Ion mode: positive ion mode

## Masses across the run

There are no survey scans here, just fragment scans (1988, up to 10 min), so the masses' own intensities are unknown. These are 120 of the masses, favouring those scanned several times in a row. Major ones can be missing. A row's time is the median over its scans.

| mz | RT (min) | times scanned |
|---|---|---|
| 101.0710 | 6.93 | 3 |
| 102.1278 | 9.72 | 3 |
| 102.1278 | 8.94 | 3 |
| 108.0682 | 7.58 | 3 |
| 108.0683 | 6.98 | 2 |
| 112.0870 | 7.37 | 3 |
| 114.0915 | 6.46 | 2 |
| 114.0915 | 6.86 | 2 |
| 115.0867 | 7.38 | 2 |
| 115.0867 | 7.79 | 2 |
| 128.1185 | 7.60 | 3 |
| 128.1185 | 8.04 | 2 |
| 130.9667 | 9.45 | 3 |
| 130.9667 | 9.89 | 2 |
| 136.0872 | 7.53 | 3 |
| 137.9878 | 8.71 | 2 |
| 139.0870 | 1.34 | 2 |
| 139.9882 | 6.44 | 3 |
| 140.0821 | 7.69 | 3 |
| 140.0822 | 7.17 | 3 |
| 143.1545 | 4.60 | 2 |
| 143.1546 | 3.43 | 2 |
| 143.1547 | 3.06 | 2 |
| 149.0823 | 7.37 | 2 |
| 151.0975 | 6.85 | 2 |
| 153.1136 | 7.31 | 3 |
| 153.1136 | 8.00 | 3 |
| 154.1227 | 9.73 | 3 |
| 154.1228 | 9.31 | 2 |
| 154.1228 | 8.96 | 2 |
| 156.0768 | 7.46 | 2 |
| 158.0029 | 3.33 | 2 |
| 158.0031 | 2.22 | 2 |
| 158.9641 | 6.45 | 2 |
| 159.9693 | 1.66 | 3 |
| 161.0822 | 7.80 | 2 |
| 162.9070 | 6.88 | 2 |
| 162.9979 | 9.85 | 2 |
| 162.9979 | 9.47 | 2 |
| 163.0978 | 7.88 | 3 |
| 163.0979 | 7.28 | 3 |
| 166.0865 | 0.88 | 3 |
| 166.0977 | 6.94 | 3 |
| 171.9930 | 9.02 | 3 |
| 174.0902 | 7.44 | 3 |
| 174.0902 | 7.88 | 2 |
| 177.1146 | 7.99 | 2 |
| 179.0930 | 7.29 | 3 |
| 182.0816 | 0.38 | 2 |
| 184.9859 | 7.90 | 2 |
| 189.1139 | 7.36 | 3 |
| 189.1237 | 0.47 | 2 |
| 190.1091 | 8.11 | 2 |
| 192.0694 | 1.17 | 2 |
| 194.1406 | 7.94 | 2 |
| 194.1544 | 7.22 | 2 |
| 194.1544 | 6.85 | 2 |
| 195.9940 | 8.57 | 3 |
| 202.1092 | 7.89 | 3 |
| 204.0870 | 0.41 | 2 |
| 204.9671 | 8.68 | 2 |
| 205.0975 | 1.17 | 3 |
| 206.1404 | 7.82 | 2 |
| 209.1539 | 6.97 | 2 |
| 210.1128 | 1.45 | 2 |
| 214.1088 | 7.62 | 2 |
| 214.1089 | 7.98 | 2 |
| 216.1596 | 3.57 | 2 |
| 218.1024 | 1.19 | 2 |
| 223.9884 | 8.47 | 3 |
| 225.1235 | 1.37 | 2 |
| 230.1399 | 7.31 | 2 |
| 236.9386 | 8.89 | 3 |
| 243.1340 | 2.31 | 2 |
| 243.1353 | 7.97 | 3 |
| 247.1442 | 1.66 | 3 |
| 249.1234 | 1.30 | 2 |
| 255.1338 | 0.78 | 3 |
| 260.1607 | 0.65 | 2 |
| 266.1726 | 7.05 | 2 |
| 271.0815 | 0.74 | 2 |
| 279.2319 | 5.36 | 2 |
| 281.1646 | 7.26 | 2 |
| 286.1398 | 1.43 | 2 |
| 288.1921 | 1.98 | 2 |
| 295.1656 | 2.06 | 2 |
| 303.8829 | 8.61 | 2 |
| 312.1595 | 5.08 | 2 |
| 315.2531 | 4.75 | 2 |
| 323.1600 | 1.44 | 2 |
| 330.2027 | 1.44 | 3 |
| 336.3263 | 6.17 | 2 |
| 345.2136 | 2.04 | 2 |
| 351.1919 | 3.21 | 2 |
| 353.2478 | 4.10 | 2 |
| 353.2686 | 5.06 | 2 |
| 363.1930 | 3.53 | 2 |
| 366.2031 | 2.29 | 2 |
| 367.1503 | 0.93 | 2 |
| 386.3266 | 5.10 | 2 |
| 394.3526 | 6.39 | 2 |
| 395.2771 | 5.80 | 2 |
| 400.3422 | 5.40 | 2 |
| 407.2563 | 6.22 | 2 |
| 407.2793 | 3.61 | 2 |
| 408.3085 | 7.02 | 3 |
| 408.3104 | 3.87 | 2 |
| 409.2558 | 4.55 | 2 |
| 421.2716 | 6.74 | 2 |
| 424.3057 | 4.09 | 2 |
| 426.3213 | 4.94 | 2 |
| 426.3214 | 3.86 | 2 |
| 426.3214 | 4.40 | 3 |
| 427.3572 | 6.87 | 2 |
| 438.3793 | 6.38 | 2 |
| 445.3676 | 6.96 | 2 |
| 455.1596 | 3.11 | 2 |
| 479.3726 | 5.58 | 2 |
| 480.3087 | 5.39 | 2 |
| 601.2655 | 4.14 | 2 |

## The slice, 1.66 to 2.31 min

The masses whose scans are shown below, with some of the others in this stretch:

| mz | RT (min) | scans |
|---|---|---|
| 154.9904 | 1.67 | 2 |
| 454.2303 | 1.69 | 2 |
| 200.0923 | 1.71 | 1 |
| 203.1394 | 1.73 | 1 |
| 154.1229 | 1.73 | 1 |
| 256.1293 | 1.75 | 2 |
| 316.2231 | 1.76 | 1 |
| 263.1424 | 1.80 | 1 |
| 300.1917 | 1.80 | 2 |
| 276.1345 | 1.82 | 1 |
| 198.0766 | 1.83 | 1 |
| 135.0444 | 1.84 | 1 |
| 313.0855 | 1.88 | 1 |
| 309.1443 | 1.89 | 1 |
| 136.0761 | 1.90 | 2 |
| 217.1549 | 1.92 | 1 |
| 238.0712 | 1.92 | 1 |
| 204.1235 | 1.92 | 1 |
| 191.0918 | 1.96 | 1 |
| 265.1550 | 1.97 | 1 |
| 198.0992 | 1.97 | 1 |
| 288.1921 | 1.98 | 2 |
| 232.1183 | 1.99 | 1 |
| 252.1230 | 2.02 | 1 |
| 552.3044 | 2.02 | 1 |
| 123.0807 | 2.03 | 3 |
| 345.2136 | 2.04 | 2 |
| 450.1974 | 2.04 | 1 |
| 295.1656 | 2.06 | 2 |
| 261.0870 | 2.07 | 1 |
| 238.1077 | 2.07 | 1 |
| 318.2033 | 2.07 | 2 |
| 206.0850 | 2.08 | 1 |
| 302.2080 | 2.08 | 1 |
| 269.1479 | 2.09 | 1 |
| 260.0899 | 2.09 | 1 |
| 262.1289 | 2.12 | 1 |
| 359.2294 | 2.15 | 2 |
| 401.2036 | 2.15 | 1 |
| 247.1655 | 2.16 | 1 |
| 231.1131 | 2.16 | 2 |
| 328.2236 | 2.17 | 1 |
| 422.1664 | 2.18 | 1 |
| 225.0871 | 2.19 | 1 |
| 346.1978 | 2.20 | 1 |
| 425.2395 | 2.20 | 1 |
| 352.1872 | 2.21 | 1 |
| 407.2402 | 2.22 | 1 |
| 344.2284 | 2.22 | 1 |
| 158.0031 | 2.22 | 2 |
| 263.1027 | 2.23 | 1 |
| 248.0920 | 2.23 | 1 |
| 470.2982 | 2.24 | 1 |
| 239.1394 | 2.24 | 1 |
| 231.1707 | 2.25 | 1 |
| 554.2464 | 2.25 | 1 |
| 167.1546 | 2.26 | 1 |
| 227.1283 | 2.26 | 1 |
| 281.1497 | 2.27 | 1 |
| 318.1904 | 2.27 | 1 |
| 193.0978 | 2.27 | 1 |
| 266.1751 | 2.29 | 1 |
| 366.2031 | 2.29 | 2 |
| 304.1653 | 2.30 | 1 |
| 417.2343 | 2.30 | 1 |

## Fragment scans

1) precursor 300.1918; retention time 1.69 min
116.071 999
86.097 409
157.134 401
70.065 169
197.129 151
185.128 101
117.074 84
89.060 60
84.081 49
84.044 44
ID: Ion C14H26N3O4+, likely [M+H]+ of C14H25N3O4; structure open. Class: Carboxylic acids and derivatives.
Assigned peaks: 70.065 C4H8N+; 84.044 C4H6NO+; 84.081 C5H10N+; 86.097 C5H12N+; 116.071 C5H10NO2+; 157.134 C8H17N2O+; 185.128 C9H17N2O2+; 197.129 C10H17N2O2+
Ranked candidates for C14H25N3O4 [M+H]+: Ala-Ile-Pro, CCC(C)C(NC(=O)C(C)N)C(=O)N1CCCC1C(=O)O: 11%; Ala-Leu-Pro, CC(C)CC(NC(=O)C(C)N)C(=O)N1CCCC1C(=O)O: 9%; none of these: 80%

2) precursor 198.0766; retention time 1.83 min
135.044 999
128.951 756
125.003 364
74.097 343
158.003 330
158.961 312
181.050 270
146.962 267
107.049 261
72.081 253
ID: Best ion formula, uncertain: C9H12NO4+.

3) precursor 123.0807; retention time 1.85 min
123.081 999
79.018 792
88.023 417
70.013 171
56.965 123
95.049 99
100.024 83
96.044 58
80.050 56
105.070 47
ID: Ion C8H11O+, likely [M+H]+ of C8H10O; structure open.
Assigned peaks: 79.018 C5H3O+ loss of C3H8; 95.049 C6H7O+ loss of C2H4; 105.070 C8H9+ loss of H2O; 123.081 precursor

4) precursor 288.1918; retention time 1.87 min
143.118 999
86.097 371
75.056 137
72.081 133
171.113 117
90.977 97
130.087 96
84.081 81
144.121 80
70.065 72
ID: Ion C13H26N3O4+, likely [M+H]+ of C13H25N3O4; structure open.
Assigned peaks: 70.065 C4H8N+; 72.081 C4H10N+; 75.056 C2H7N2O+; 84.081 C5H10N+; 86.097 C5H12N+; 130.087 C6H12NO2+; 143.118 C7H15N2O+; 171.113 C8H15N2O2+
Ranked candidates for C13H25N3O4 [M+H]+: Gly-Ile-Val, CCC(C)C(NC(=O)CN)C(=O)NC(C(=O)O)C(C)C: 21%; Gly-Leu-Val, CC(C)CC(NC(=O)CN)C(=O)NC(C(=O)O)C(C)C: 10%; none of these: 69%

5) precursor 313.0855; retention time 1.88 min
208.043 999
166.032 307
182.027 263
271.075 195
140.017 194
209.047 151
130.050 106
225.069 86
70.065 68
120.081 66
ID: Likely Acetaminophen mercapturate, CC(=O)Nc1ccc(O)c(SCC(NC(C)=O)C(=O)O)c1 (C13H16N2O5S, [M+H]+). Class: Carboxylic acids and derivatives.
Assigned peaks: 70.065 C4H8N+; 120.081 C8H10N+; 130.050 C5H8NO3+ (piece *CC(NC(C)=O)C(=O)O); 140.017 C6H6NOS+; 166.032 C8H8NOS+; 182.027 C8H8NO2S+ (piece *Sc1cc(NC(C)=O)ccc1O); 208.043 C10H10NO2S+; 225.069 C10H13N2O2S+ loss of C3H4O3; 271.075 C11H15N2O4S+ loss of C2H2O
Ranked candidates for C13H16N2O5S [M+H]+: Acetaminophen mercapturate, CC(=O)Nc1ccc(O)c(SCC(NC(C)=O)C(=O)O)c1: 73%; none of these: 27%

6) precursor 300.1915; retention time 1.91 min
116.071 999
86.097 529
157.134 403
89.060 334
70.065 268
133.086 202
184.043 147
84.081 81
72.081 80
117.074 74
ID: [M+H]+ of C14H25N3O4; a weak lead is Ala-Ile-Pro, CCC(C)C(NC(=O)C(C)N)C(=O)N1CCCC1C(=O)O or something close to it. Class: Carboxylic acids and derivatives.
Assigned peaks: 70.065 C4H8N+; 72.081 C4H10N+; 84.081 C5H10N+; 86.097 C5H12N+; 116.071 C5H10NO2+; 157.134 C8H17N2O+
Ranked candidates for C14H25N3O4 [M+H]+: Ala-Ile-Pro, CCC(C)C(NC(=O)C(C)N)C(=O)N1CCCC1C(=O)O: 40%; Ala-Leu-Pro, CC(C)CC(NC(=O)C(C)N)C(=O)N1CCCC1C(=O)O: 4%; Leu-Ala-Pro, CC(C)CC(N)C(=O)NC(C)C(=O)N1CCCC1C(=O)O: 3%; none of these: 53%

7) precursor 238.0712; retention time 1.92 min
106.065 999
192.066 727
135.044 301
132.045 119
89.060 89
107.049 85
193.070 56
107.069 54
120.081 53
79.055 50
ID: Likely 3-[[carboxy(phenyl)methyl]amino]-3-oxopropanoic acid, O=C(O)CC(=O)NC(C(=O)O)c1ccccc1 (C11H11NO5, [M+H]+). Class: Carboxylic acids and derivatives.
Assigned peaks: 79.055 C6H7+ (piece *c1ccccc1); 106.065 C7H8N+; 107.049 C7H7O+; 120.081 C8H10N+; 132.045 C8H6NO+; 135.044 C8H7O2+ (piece *C(C(=O)O)c1ccccc1); 192.066 C10H10NO3+ loss of CH2O2
Ranked candidates for C11H11NO5 [M+H]+: 3-[[carboxy(phenyl)methyl]amino]-3-oxopropanoic acid, O=C(O)CC(=O)NC(C(=O)O)c1ccccc1: 71%; none of these: 29%

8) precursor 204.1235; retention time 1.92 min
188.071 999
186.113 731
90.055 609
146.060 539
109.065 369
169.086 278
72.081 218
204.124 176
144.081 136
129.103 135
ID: Ion formula C9H18NO4+; adduct and structure open.
Assigned peaks: 72.081 C4H10N+; 90.055 C3H8NO2+; 109.065 C7H9O+; 169.086 C9H13O3+ loss of H2O + NH3; 186.113 C9H16NO3+ loss of H2O; 204.124 precursor

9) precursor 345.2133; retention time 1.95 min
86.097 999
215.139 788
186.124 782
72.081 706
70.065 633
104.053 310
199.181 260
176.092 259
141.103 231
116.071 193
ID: Ion C15H29N4O5+, likely [M+H]+ of C15H28N4O5; structure open.
Assigned peaks: 70.065 C4H8N+; 72.081 C4H10N+; 86.097 C5H12N+; 116.071 C5H10NO2+; 141.103 C7H13N2O+; 176.092 C7H14NO4+; 186.124 C8H16N3O2+; 199.181 C11H23N2O+; 215.139 C10H19N2O3+

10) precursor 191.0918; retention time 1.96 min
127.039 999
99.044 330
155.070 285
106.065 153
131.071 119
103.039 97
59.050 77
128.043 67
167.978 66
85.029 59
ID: [M+H]+ of C8H14O5; best candidate, uncertain: 5-ethoxy-3-hydroxy-3-methyl-5-oxopentanoic acid, CCOC(=O)CC(C)(O)CC(=O)O.
Assigned peaks: 59.050 C3H7O+; 85.029 C4H5O2+; 99.044 C5H7O2+ loss of C3H8O3; 103.039 C4H7O3+ loss of C4H8O2; 127.039 C6H7O3+; 131.071 C6H11O3+ loss of C2H4O2; 155.070 C8H11O3+ loss of 2 H2O
Ranked candidates for C8H14O5 [M+H]+: 5-ethoxy-3-hydroxy-3-methyl-5-oxopentanoic acid, CCOC(=O)CC(C)(O)CC(=O)O: 53%; ethyl 4,4,5-trihydroxy-2-methylidenepentanoate, C=C(CC(O)(O)CO)C(=O)OCC: 4%; none of these: 43%

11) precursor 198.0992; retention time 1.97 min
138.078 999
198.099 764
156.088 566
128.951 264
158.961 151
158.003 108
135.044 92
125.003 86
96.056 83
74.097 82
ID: Ion C7H12N5O2+, likely [M+H]+ of C7H11N5O2; structure open.
Assigned peaks: 74.097 C4H12N+; 96.056 C4H6N3+; 138.078 C5H8N5+ loss of C2H4O2; 156.088 C5H10N5O+ loss of C2H2O; 198.099 precursor
Ranked candidates for C7H11N5O2 [M+H]+: 2-(4,6-diamino-1,3,5-triazin-2-yl)ethyl acetate, CC(=O)OCCc1nc(N)nc(N)n1: 14%; none of these: 86%

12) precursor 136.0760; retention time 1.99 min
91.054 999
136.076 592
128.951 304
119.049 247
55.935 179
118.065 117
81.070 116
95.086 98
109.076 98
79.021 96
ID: Ion formula C8H10NO+; adduct and structure open. May be an in-source fragment.
Assigned peaks: 81.070 C6H9+ loss of C2HNO; 91.054 C7H7+ loss of CH3NO; 118.065 C8H8N+ loss of H2O; 119.049 C8H7O+ loss of NH3; 136.076 precursor

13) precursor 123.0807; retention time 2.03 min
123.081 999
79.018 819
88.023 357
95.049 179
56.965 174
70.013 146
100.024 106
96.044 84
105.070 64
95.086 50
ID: Ion C8H11O+, likely [M+H]+ of C8H10O; structure open.
Assigned peaks: 79.018 C5H3O+ loss of C3H8; 95.049 C6H7O+ loss of C2H4; 95.086 C7H11+ loss of CO; 105.070 C8H9+ loss of H2O; 123.081 precursor

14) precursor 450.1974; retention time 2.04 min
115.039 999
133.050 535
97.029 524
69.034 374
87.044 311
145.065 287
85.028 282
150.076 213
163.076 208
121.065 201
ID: Ion formula C19H32NO11+; adduct and structure open.
Assigned peaks: 69.034 C4H5O+; 85.028 C4H5O2+; 87.044 C4H7O2+; 97.029 C5H5O2+; 115.039 C5H7O3+; 121.065 C8H9O+; 133.050 C5H9O4+; 145.065 C10H9O+; 150.076 C5H12NO4+; 163.076 C10H11O2+

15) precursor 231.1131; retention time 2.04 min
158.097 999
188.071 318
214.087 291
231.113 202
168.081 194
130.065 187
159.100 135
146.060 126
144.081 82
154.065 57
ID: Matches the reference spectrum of Tetrahydroharman-3-carboxylic acid. Formula C13H14N2O2, ion [M+H]+, structure CC1NC(C(=O)O)Cc2c1[nH]c1ccccc21. Class: Harmala alkaloids.
Assigned peaks: 130.065 C9H8N+ indolylmethyl (quinolinium); 144.081 C10H10N+ loss of C3H5NO2; 146.060 C9H8NO+ loss of C4H7NO; 154.065 C11H8N+ loss of C2H7NO2; 158.097 C11H12N+ loss of C2H3NO2; 168.081 C12H10N+ loss of CH5NO2; 188.071 C11H10NO2+ loss of C2H5N; 214.087 C13H12NO2+ loss of NH3; 231.113 precursor

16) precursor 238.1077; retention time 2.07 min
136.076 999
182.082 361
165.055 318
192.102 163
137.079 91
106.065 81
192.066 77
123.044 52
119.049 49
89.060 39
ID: Level 2: C12H15NO4 | [M+H]+ | CCC(=O)NC(Cc1ccc(O)cc1)C(=O)O Regioisomers cannot be ruled out by MS2.
Assigned peaks: 89.060 C4H9O2+; 119.049 C8H7O+; 123.044 C7H7O2+; 136.076 C8H10NO+ tyrosine immonium; 165.055 C9H9O3+ (piece *C(Cc1ccc(O)cc1)C(=O)O); 182.082 C9H12NO3+ (piece *NC(Cc1ccc(O)cc1)C(=O)O); 192.102 C11H14NO2+ loss of CH2O2

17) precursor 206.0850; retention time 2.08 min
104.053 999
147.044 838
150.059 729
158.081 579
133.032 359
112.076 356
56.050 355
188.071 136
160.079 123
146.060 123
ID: Likely N-propanoyl-methionine, CCC(=O)NC(CCSC)C(=O)O (C8H15NO3S, [M+H]+). Class: Carboxylic acids and derivatives.
Assigned peaks: 56.050 C3H6N+; 104.053 C4H10NS+; 112.076 C6H10NO+ loss of C2H6O2S; 133.032 C5H9O2S+ (piece *C(CCSC)C(=O)O); 150.059 C5H12NO2S+ (piece *NC(CCSC)C(=O)O); 158.081 C7H12NO3+ loss of CH4S; 160.079 C7H14NOS+ loss of CH2O2
Ranked candidates for C8H15NO3S [M+H]+: N-propanoyl-methionine, CCC(=O)NC(CCSC)C(=O)O: 73%; none of these: 27%

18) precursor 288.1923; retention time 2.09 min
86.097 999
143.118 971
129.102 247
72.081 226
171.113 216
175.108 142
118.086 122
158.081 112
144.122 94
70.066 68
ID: Ion C13H26N3O4+, likely [M+H]+ of C13H25N3O4; structure open.
Assigned peaks: 70.066 C4H8N+; 72.081 C4H10N+; 86.097 C5H12N+; 118.086 C5H12NO2+; 129.102 C6H13N2O+; 143.118 C7H15N2O+; 158.081 C7H12NO3+; 171.113 C8H15N2O2+; 175.108 C7H15N2O3+
Ranked candidates for C13H25N3O4 [M+H]+: Gly-Ile-Val, CCC(C)C(NC(=O)CN)C(=O)NC(C(=O)O)C(C)C: 23%; Gly-Leu-Val, CC(C)CC(NC(=O)CN)C(=O)NC(C(=O)O)C(C)C: 7%; none of these: 70%

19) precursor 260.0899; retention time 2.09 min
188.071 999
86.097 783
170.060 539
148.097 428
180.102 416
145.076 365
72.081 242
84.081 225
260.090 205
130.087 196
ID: Comes out with scan 16, and together they fit one molecule, C12H15NO4, as [M+H]+ there and [M+Na]+ here. From this scan alone: [M+Na]+ of C12H15NO4; best candidate, uncertain: 3-(4-hydroxyphenyl)-2-(propanoylamino)propanoic acid, CCC(=O)NC(Cc1ccc(O)cc1)C(=O)O. This ion alone may not settle the call.
Assigned peaks: 72.081 C4H10N+; 84.081 C5H10N+; 86.097 C5H12N+; 130.087 C6H12NO2+; 170.060 C11H8NO+; 180.102 C10H14NO2+ loss of C2HNaO2; 188.071 C11H10NO2+; 260.090 precursor

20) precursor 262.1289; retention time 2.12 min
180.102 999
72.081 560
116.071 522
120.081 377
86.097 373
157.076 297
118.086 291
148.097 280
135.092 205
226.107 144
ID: Ion C11H20NO6+, likely [M+H]+ of C11H19NO6; structure open. Class: Carboxylic acids and derivatives.
Assigned peaks: 72.081 C4H10N+; 86.097 C5H12N+; 116.071 C5H10NO2+; 118.086 C5H12NO2+; 120.081 C8H10N+; 148.097 C6H14NO3+; 180.102 C10H14NO2+; 226.107 C11H16NO4+ loss of 2 H2O
Ranked candidates for C11H19NO6 [M+H]+: CC(C)C(NC(=O)CC(C)(O)CC(=O)O)C(=O)O (in silico): 13%; none of these: 87%

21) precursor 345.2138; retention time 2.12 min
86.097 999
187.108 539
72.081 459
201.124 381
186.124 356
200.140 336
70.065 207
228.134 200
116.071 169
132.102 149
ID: Ion C15H29N4O5+, likely [M+H]+ of C15H28N4O5; structure open.
Assigned peaks: 70.065 C4H8N+; 72.081 C4H10N+; 86.097 C5H12N+; 116.071 C5H10NO2+; 132.102 C6H14NO2+; 186.124 C8H16N3O2+; 187.108 C8H15N2O3+; 200.140 C9H18N3O2+; 201.124 C9H17N2O3+; 228.134 C10H18N3O3+

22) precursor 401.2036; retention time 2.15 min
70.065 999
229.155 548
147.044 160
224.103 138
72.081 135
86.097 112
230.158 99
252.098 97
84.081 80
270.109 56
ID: Ion C17H29N4O7+, likely [M+H]+ of C17H28N4O7; structure open. Class: Polypeptides.
Assigned peaks: 70.065 C4H8N+; 72.081 C4H10N+; 84.081 C5H10N+; 86.097 C5H12N+; 147.044 C9H7O2+; 224.103 C10H14N3O3+; 229.155 C11H21N2O3+; 252.098 C11H14N3O4+; 270.109 C11H16N3O5+
Ranked candidates for C17H28N4O7 [M+H]+: CCC(C)C(NC(=O)C1CCCN1C(=O)CNC(=O)C(N)CC(=O)O)C(=O)O (in silico): 9%; CC(C)CC(NC(=O)C1CCCN1C(=O)CNC(=O)C(N)CC(=O)O)C(=O)O (in silico): 4%; none of these: 87%

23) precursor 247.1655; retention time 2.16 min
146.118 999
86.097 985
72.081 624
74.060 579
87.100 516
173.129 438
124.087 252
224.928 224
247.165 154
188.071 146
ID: Ion C11H23N2O4+, likely [M+H]+ of C11H22N2O4; structure open.
Assigned peaks: 72.081 C4H10N+; 74.060 C3H8NO+; 86.097 C5H12N+; 146.118 C7H16NO2+; 173.129 C8H17N2O2+ loss of C3H6O2; 247.165 precursor

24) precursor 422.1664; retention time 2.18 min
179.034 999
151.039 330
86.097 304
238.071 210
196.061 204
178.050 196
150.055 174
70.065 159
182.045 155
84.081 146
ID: Best ion formula, uncertain: C17H28NO11+.
Assigned peaks: 70.065 C4H8N+; 84.081 C5H10N+; 86.097 C5H12N+; 150.055 C8H8NO2+; 151.039 C8H7O3+; 178.050 C9H8NO3+; 179.034 C9H7O4+; 182.045 C8H8NO4+; 196.061 C9H10NO4+

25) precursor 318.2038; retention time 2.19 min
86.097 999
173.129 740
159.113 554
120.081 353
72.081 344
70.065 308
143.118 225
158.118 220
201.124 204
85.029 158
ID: Ion C14H28N3O5+, likely [M+H]+ of C14H27N3O5; structure open.
Assigned peaks: 70.065 C4H8N+; 72.081 C4H10N+; 85.029 C4H5O2+; 86.097 C5H12N+; 120.081 C8H10N+; 143.118 C7H15N2O+; 158.118 C8H16NO2+; 159.113 C7H15N2O2+; 173.129 C8H17N2O2+; 201.124 C9H17N2O3+
Ranked candidates for C14H27N3O5 [M+H]+: Ser-Val-Ile, CCC(C)C(NC(=O)C(NC(=O)C(N)CO)C(C)C)C(=O)O: 6%; Ser-Val-Leu, CC(C)CC(NC(=O)C(NC(=O)C(N)CO)C(C)C)C(=O)O: 4%; Ser-Leu-Val, CC(C)CC(NC(=O)C(N)CO)C(=O)NC(C(=O)O)C(C)C: 3%; none of these: 87%

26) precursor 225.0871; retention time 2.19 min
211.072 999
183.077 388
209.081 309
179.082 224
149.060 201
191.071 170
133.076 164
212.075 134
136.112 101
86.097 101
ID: Ion C10H13N2O4+, likely [M+H]+ of C10H12N2O4; structure open.
Assigned peaks: 133.076 C8H9N2+ loss of C2H4O4; 149.060 C9H9O2+ loss of CH4N2O2; 179.082 C9H11N2O2+ loss of CH2O2; 183.077 C8H11N2O3+ loss of C2H2O; 211.072 C9H11N2O4+ loss of CH2

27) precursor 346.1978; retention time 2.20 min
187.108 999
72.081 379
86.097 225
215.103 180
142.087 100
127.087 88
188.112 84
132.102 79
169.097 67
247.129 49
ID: Ion C15H28N3O6+, likely [M+H]+ of C15H27N3O6; structure open.
Assigned peaks: 72.081 C4H10N+; 86.097 C5H12N+; 127.087 C6H11N2O+; 132.102 C6H14NO2+; 142.087 C7H12NO2+; 169.097 C8H13N2O2+; 187.108 C8H15N2O3+; 215.103 C9H15N2O4+; 247.129 C10H19N2O5+ loss of C5H9NO
Ranked candidates for C15H27N3O6 [M+H]+: Val-Asp-Ile, CCC(C)C(NC(=O)C(CC(=O)O)NC(=O)C(N)C(C)C)C(=O)O: 9%; Val-Asp-Leu, CC(C)CC(NC(=O)C(CC(=O)O)NC(=O)C(N)C(C)C)C(=O)O: 7%; none of these: 84%

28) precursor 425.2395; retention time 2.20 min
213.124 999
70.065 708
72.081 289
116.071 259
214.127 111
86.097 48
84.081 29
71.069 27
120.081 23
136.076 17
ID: Ion formula C20H33N4O6+; adduct and structure open. Class: Polypeptides.
Assigned peaks: 70.065 C4H8N+; 72.081 C4H10N+; 86.097 C5H12N+; 116.071 C5H10NO2+; 213.124 C10H17N2O3+

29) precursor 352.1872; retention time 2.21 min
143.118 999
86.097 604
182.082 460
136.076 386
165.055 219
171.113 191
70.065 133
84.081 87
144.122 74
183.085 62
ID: Ion C17H26N3O5+, likely [M+H]+ of C17H25N3O5; structure open.
Assigned peaks: 70.065 C4H8N+; 84.081 C5H10N+; 86.097 C5H12N+; 136.076 C8H10NO+; 143.118 C7H15N2O+; 165.055 C9H9O3+; 171.113 C8H15N2O2+; 182.082 C9H12NO3+
Ranked candidates for C17H25N3O5 [M+H]+: Gly-Leu-Tyr, CC(C)CC(NC(=O)CN)C(=O)NC(Cc1ccc(O)cc1)C(=O)O: 20%; Gly-Ile-Tyr, CCC(C)C(NC(=O)CN)C(=O)NC(Cc1ccc(O)cc1)C(=O)O: 12%; none of these: 68%

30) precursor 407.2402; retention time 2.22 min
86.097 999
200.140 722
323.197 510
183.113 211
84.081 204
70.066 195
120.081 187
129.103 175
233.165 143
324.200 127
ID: Candidate ion formulas, none certain: C19H31N6O4+ 0.26. By mass alone: 129.103 C6H13N2O+, 120.081 C8H10N+, 86.097 C5H12N+, 84.081 C5H10N+, 70.066 C4H8N+. Often a marker: 120.081 (phenylalanine immonium), 86.097 (leucine or isoleucine immonium), 84.081 (lysine or pipecolate immonium); isomers are possible.

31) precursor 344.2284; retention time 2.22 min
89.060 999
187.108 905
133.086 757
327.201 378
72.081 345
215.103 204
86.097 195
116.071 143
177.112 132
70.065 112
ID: Ion formula C14H34NO8+; adduct and structure open. Class: Organooxygen compounds.
Assigned peaks: 89.060 C4H9O2+; 133.086 C6H13O3+; 177.112 C8H17O4+; 327.201 C14H31O8+ loss of NH3

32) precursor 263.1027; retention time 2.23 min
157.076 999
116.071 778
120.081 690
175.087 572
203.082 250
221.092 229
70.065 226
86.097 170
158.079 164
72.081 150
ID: Ion C13H15N2O4+, likely [M+H]+ of C13H14N2O4; structure open.
Assigned peaks: 70.065 C4H8N+; 72.081 C4H10N+; 116.071 C5H10NO2+; 120.081 C8H10N+; 157.076 C10H9N2+; 175.087 C10H11N2O+ loss of C3H4O3; 203.082 C11H11N2O2+ loss of C2H4O2; 221.092 C11H13N2O3+ loss of C2H2O
Ranked candidates for C13H14N2O4 [M+H]+: CC(=O)N1C(C(=O)O)CC2(O)c3ccccc3NC12: 28%; O=C(O)CC1NC(=O)C(Cc2ccccc2)NC1=O: 5%; 2-acetamido-3-(5-hydroxy-1H-indol-3-yl)propanoic acid, CC(=O)NC(Cc1c[nH]c2ccc(O)cc12)C(=O)O: 4%; none of these: 63%

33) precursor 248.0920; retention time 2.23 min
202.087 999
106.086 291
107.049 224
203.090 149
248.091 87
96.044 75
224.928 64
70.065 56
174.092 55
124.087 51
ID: Best ion formula, uncertain: C13H14NO4+.
Assigned peaks: 70.065 C4H8N+; 96.044 C5H6NO+; 107.049 C7H7O+; 174.092 C11H12NO+ loss of C2H2O3; 202.087 C12H12NO2+ loss of CH2O2; 248.091 precursor

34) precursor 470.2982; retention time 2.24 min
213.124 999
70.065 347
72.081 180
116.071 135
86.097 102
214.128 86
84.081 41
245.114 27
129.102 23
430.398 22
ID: Best ion formula, uncertain: C22H40N5O6+. This ion alone may not settle the call.
Assigned peaks: 70.065 C4H8N+; 72.081 C4H10N+; 84.081 C5H10N+; 86.097 C5H12N+; 116.071 C5H10NO2+; 213.124 C10H17N2O3+

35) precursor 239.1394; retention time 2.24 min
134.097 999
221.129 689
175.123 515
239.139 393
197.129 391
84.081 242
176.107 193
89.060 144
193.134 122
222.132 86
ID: Ion C12H19N2O3+, likely [M+H]+ of C12H18N2O3; structure open. Class: Carboxylic acids and derivatives.
Assigned peaks: 84.081 C5H10N+; 134.097 C9H12N+; 175.123 C11H15N2+ loss of CH2O2 + H2O; 176.107 C11H14NO+ loss of CH5NO2; 193.134 C11H17N2O+ loss of CH2O2; 197.129 C10H17N2O2+ loss of C2H2O; 221.129 C12H17N2O2+ loss of H2O; 239.139 precursor
Ranked candidates for C12H18N2O3 [M+H]+: CC(=O)NC(CCCCn1cccc1)C(=O)O (in silico): 13%; CC(=O)c1cccn1CCCCC(N)C(=O)O (in silico): 6%; none of these: 81%

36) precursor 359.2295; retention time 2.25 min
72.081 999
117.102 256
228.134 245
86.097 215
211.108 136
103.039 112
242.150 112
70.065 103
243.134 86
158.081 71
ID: Ion C16H31N4O5+, likely [M+H]+ of C16H30N4O5; structure open.
Assigned peaks: 70.065 C4H8N+; 72.081 C4H10N+; 86.097 C5H12N+; 103.039 C4H7O3+; 117.102 C5H13N2O+; 158.081 C7H12NO3+; 211.108 C10H15N2O3+; 228.134 C10H18N3O3+; 242.150 C11H20N3O3+; 243.134 C11H19N2O4+
Ranked candidates for C16H30N4O5 [M+H]+: Val-Gln-Ile, CCC(C)C(NC(=O)C(CCC(N)=O)NC(=O)C(N)C(C)C)C(=O)O: 15%; Val-Gln-Leu, CC(C)CC(NC(=O)C(CCC(N)=O)NC(=O)C(N)C(C)C)C(=O)O: 13%; none of these: 72%

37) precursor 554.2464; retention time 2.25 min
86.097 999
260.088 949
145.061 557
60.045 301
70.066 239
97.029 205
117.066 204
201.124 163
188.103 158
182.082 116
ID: Ion C24H36N5O10+, likely [M+H]+ of C24H35N5O10; structure open. Class: Polypeptides.
Assigned peaks: 60.045 C2H6NO+; 70.066 C4H8N+; 86.097 C5H12N+; 97.029 C5H5O2+; 117.066 C4H9N2O2+; 145.061 C5H9N2O3+; 182.082 C9H12NO3+; 188.103 C7H14N3O3+; 201.124 C9H17N2O3+; 260.088 C9H14N3O6+

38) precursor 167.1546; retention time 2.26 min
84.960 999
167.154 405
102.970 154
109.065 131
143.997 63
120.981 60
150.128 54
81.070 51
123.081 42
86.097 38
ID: Ion formula C10H19N2+; adduct and structure open. A better scan would help confirm this. Much of the strong signal is not assigned to this ion.

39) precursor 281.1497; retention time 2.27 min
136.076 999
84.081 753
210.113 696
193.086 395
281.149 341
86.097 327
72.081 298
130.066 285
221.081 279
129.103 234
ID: Best ion formula, uncertain: C14H21N2O4+. Class: Carboxylic acids and derivatives.
Assigned peaks: 72.081 C4H10N+; 84.081 C5H10N+; 86.097 C5H12N+; 129.103 C6H13N2O+; 130.066 C9H8N+; 136.076 C8H10NO+; 193.086 C11H13O3+ loss of C3H8N2O; 210.113 C11H16NO3+ loss of C3H5NO; 221.081 C12H13O4+ loss of C2H8N2; 281.149 precursor

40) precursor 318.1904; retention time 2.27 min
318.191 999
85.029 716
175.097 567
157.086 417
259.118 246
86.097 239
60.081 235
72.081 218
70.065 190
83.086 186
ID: Lipid: CAR 8:1;O2 (C15H27NO6, [M+H]+). The places of the oxygens and of any double bond are not determined.
Assigned peaks: 60.081 C3H10N+; 70.065 C4H8N+; 72.081 C4H10N+; 83.086 C6H11+; 85.029 C4H5O2+; 86.097 C5H12N+; 157.086 C8H13O3+; 175.097 C8H15O4+; 259.118 C12H19O6+ loss of C3H9N; 318.191 precursor

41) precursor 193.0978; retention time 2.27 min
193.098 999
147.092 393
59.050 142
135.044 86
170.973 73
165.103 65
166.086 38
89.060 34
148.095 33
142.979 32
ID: Ion C10H13N2O2+, likely [M+H]+ of C10H12N2O2; structure open.
Assigned peaks: 59.050 C3H7O+; 135.044 C8H7O2+ loss of C2H6N2; 147.092 C9H11N2+ loss of CH2O2; 165.103 C9H13N2O+ loss of CO; 166.086 C9H12NO2+ loss of HCN; 193.098 precursor

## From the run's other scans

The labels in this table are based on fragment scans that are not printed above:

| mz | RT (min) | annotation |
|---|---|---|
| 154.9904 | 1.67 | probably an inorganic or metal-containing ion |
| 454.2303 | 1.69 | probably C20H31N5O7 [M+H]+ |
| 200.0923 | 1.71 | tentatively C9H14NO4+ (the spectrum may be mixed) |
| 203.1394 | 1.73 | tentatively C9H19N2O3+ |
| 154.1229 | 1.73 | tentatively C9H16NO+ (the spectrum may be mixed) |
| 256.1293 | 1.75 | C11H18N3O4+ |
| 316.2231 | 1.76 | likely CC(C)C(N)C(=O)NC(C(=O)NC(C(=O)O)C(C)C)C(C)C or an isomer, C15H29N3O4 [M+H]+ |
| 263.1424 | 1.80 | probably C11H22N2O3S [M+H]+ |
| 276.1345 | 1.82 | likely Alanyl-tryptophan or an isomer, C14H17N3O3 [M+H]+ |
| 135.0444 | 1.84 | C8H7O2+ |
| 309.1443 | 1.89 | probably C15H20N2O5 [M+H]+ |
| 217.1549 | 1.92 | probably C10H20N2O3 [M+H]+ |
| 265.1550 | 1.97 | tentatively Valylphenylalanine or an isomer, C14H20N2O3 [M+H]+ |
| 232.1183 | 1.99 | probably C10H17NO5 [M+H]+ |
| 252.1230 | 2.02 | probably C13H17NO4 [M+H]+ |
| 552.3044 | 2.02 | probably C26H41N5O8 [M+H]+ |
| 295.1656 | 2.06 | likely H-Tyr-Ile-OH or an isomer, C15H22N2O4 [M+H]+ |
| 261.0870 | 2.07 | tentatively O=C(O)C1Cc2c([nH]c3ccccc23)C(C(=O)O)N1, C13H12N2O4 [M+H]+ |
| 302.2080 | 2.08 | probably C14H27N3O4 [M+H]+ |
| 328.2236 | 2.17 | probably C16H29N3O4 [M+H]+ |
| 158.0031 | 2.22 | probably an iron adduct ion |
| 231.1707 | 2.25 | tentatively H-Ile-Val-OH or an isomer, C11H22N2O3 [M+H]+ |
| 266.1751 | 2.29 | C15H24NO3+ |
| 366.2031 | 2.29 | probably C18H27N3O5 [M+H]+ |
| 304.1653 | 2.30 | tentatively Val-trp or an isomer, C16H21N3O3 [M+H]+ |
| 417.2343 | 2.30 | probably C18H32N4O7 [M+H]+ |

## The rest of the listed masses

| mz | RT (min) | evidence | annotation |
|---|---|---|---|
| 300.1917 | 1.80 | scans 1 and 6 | tentatively Ala-Ile-Pro or an isomer, C14H25N3O4 [M+H]+ |
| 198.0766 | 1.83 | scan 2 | tentatively C9H12NO4+ |
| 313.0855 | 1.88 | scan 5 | likely Acetaminophen mercapturate, C13H16N2O5S [M+H]+ |
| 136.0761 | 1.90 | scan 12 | C8H10NO+ |
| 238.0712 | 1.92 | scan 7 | likely 3-[[carboxy(phenyl)methyl]amino]-3-oxopropanoic acid, C11H11NO5 [M+H]+ |
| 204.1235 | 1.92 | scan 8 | C9H18NO4+ |
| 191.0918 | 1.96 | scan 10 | tentatively 5-ethoxy-3-hydroxy-3-methyl-5-oxopentanoic acid, C8H14O5 [M+H]+ |
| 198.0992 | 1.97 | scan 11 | probably C7H11N5O2 [M+H]+ |
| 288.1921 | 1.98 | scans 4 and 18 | probably C13H25N3O4 [M+H]+ |
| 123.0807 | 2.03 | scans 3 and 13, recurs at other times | probably C8H10O [M+H]+ (perhaps background, or a peak's tail) |
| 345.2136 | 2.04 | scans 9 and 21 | probably C15H28N4O5 [M+H]+ |
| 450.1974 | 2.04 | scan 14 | C19H32NO11+ |
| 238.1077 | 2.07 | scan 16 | putatively CCC(=O)NC(Cc1ccc(O)cc1)C(=O)O, C12H15NO4 [M+H]+ |
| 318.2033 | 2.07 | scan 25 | probably C14H27N3O5 [M+H]+ |
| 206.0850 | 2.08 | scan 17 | likely N-propanoyl-methionine, C8H15NO3S [M+H]+ |
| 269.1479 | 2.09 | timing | probably [M+Na]+ of the molecule that gives 247.1655 (C11H22N2O4) |
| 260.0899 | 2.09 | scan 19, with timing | tentatively 3-(4-hydroxyphenyl)-2-(propanoylamino)propanoic acid, C12H15NO4 [M+Na]+, though it may just be [M+Na]+ of the molecule that gives 238.1077 (putatively CCC(=O)NC(Cc1ccc(O)cc1)C(=O)O) |
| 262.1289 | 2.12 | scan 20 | probably C11H19NO6 [M+H]+ |
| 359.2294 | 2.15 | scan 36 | probably C16H30N4O5 [M+H]+ |
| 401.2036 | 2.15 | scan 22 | probably C17H28N4O7 [M+H]+ |
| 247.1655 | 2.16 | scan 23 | probably C11H22N2O4 [M+H]+ |
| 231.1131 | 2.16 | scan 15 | putatively Tetrahydroharman-3-carboxylic acid, C13H14N2O2 [M+H]+ |
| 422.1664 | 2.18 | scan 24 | tentatively C17H28NO11+ |
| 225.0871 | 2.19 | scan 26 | probably C10H12N2O4 [M+H]+ |
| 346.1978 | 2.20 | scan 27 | probably C15H27N3O6 [M+H]+ |
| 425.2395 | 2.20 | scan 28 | C20H33N4O6+ |
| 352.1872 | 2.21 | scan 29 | probably C17H25N3O5 [M+H]+ |
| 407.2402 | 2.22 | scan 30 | unknown |
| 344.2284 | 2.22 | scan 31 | C14H34NO8+ |
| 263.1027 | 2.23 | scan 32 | probably C13H14N2O4 [M+H]+ |
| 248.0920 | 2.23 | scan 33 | tentatively C13H14NO4+ |
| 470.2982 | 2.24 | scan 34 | tentatively C22H40N5O6+ |
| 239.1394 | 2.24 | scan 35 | probably C12H18N2O3 [M+H]+ |
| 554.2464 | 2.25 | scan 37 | probably C24H35N5O10 [M+H]+ |
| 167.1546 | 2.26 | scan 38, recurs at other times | probably C10H19N2+ (the spectrum may be mixed) (perhaps background, or a peak's tail) |
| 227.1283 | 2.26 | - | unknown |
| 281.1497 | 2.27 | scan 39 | tentatively C14H21N2O4+ |
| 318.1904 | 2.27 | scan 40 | CAR 8:1;O2, C15H27NO6 [M+H]+ |
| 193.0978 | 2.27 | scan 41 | probably C10H12N2O2 [M+H]+ |

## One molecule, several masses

- At 2.16 min, 2 masses probably come from one molecule, C11H22N2O4: 247.1655 [M+H]+ and 269.1479 [M+Na]+.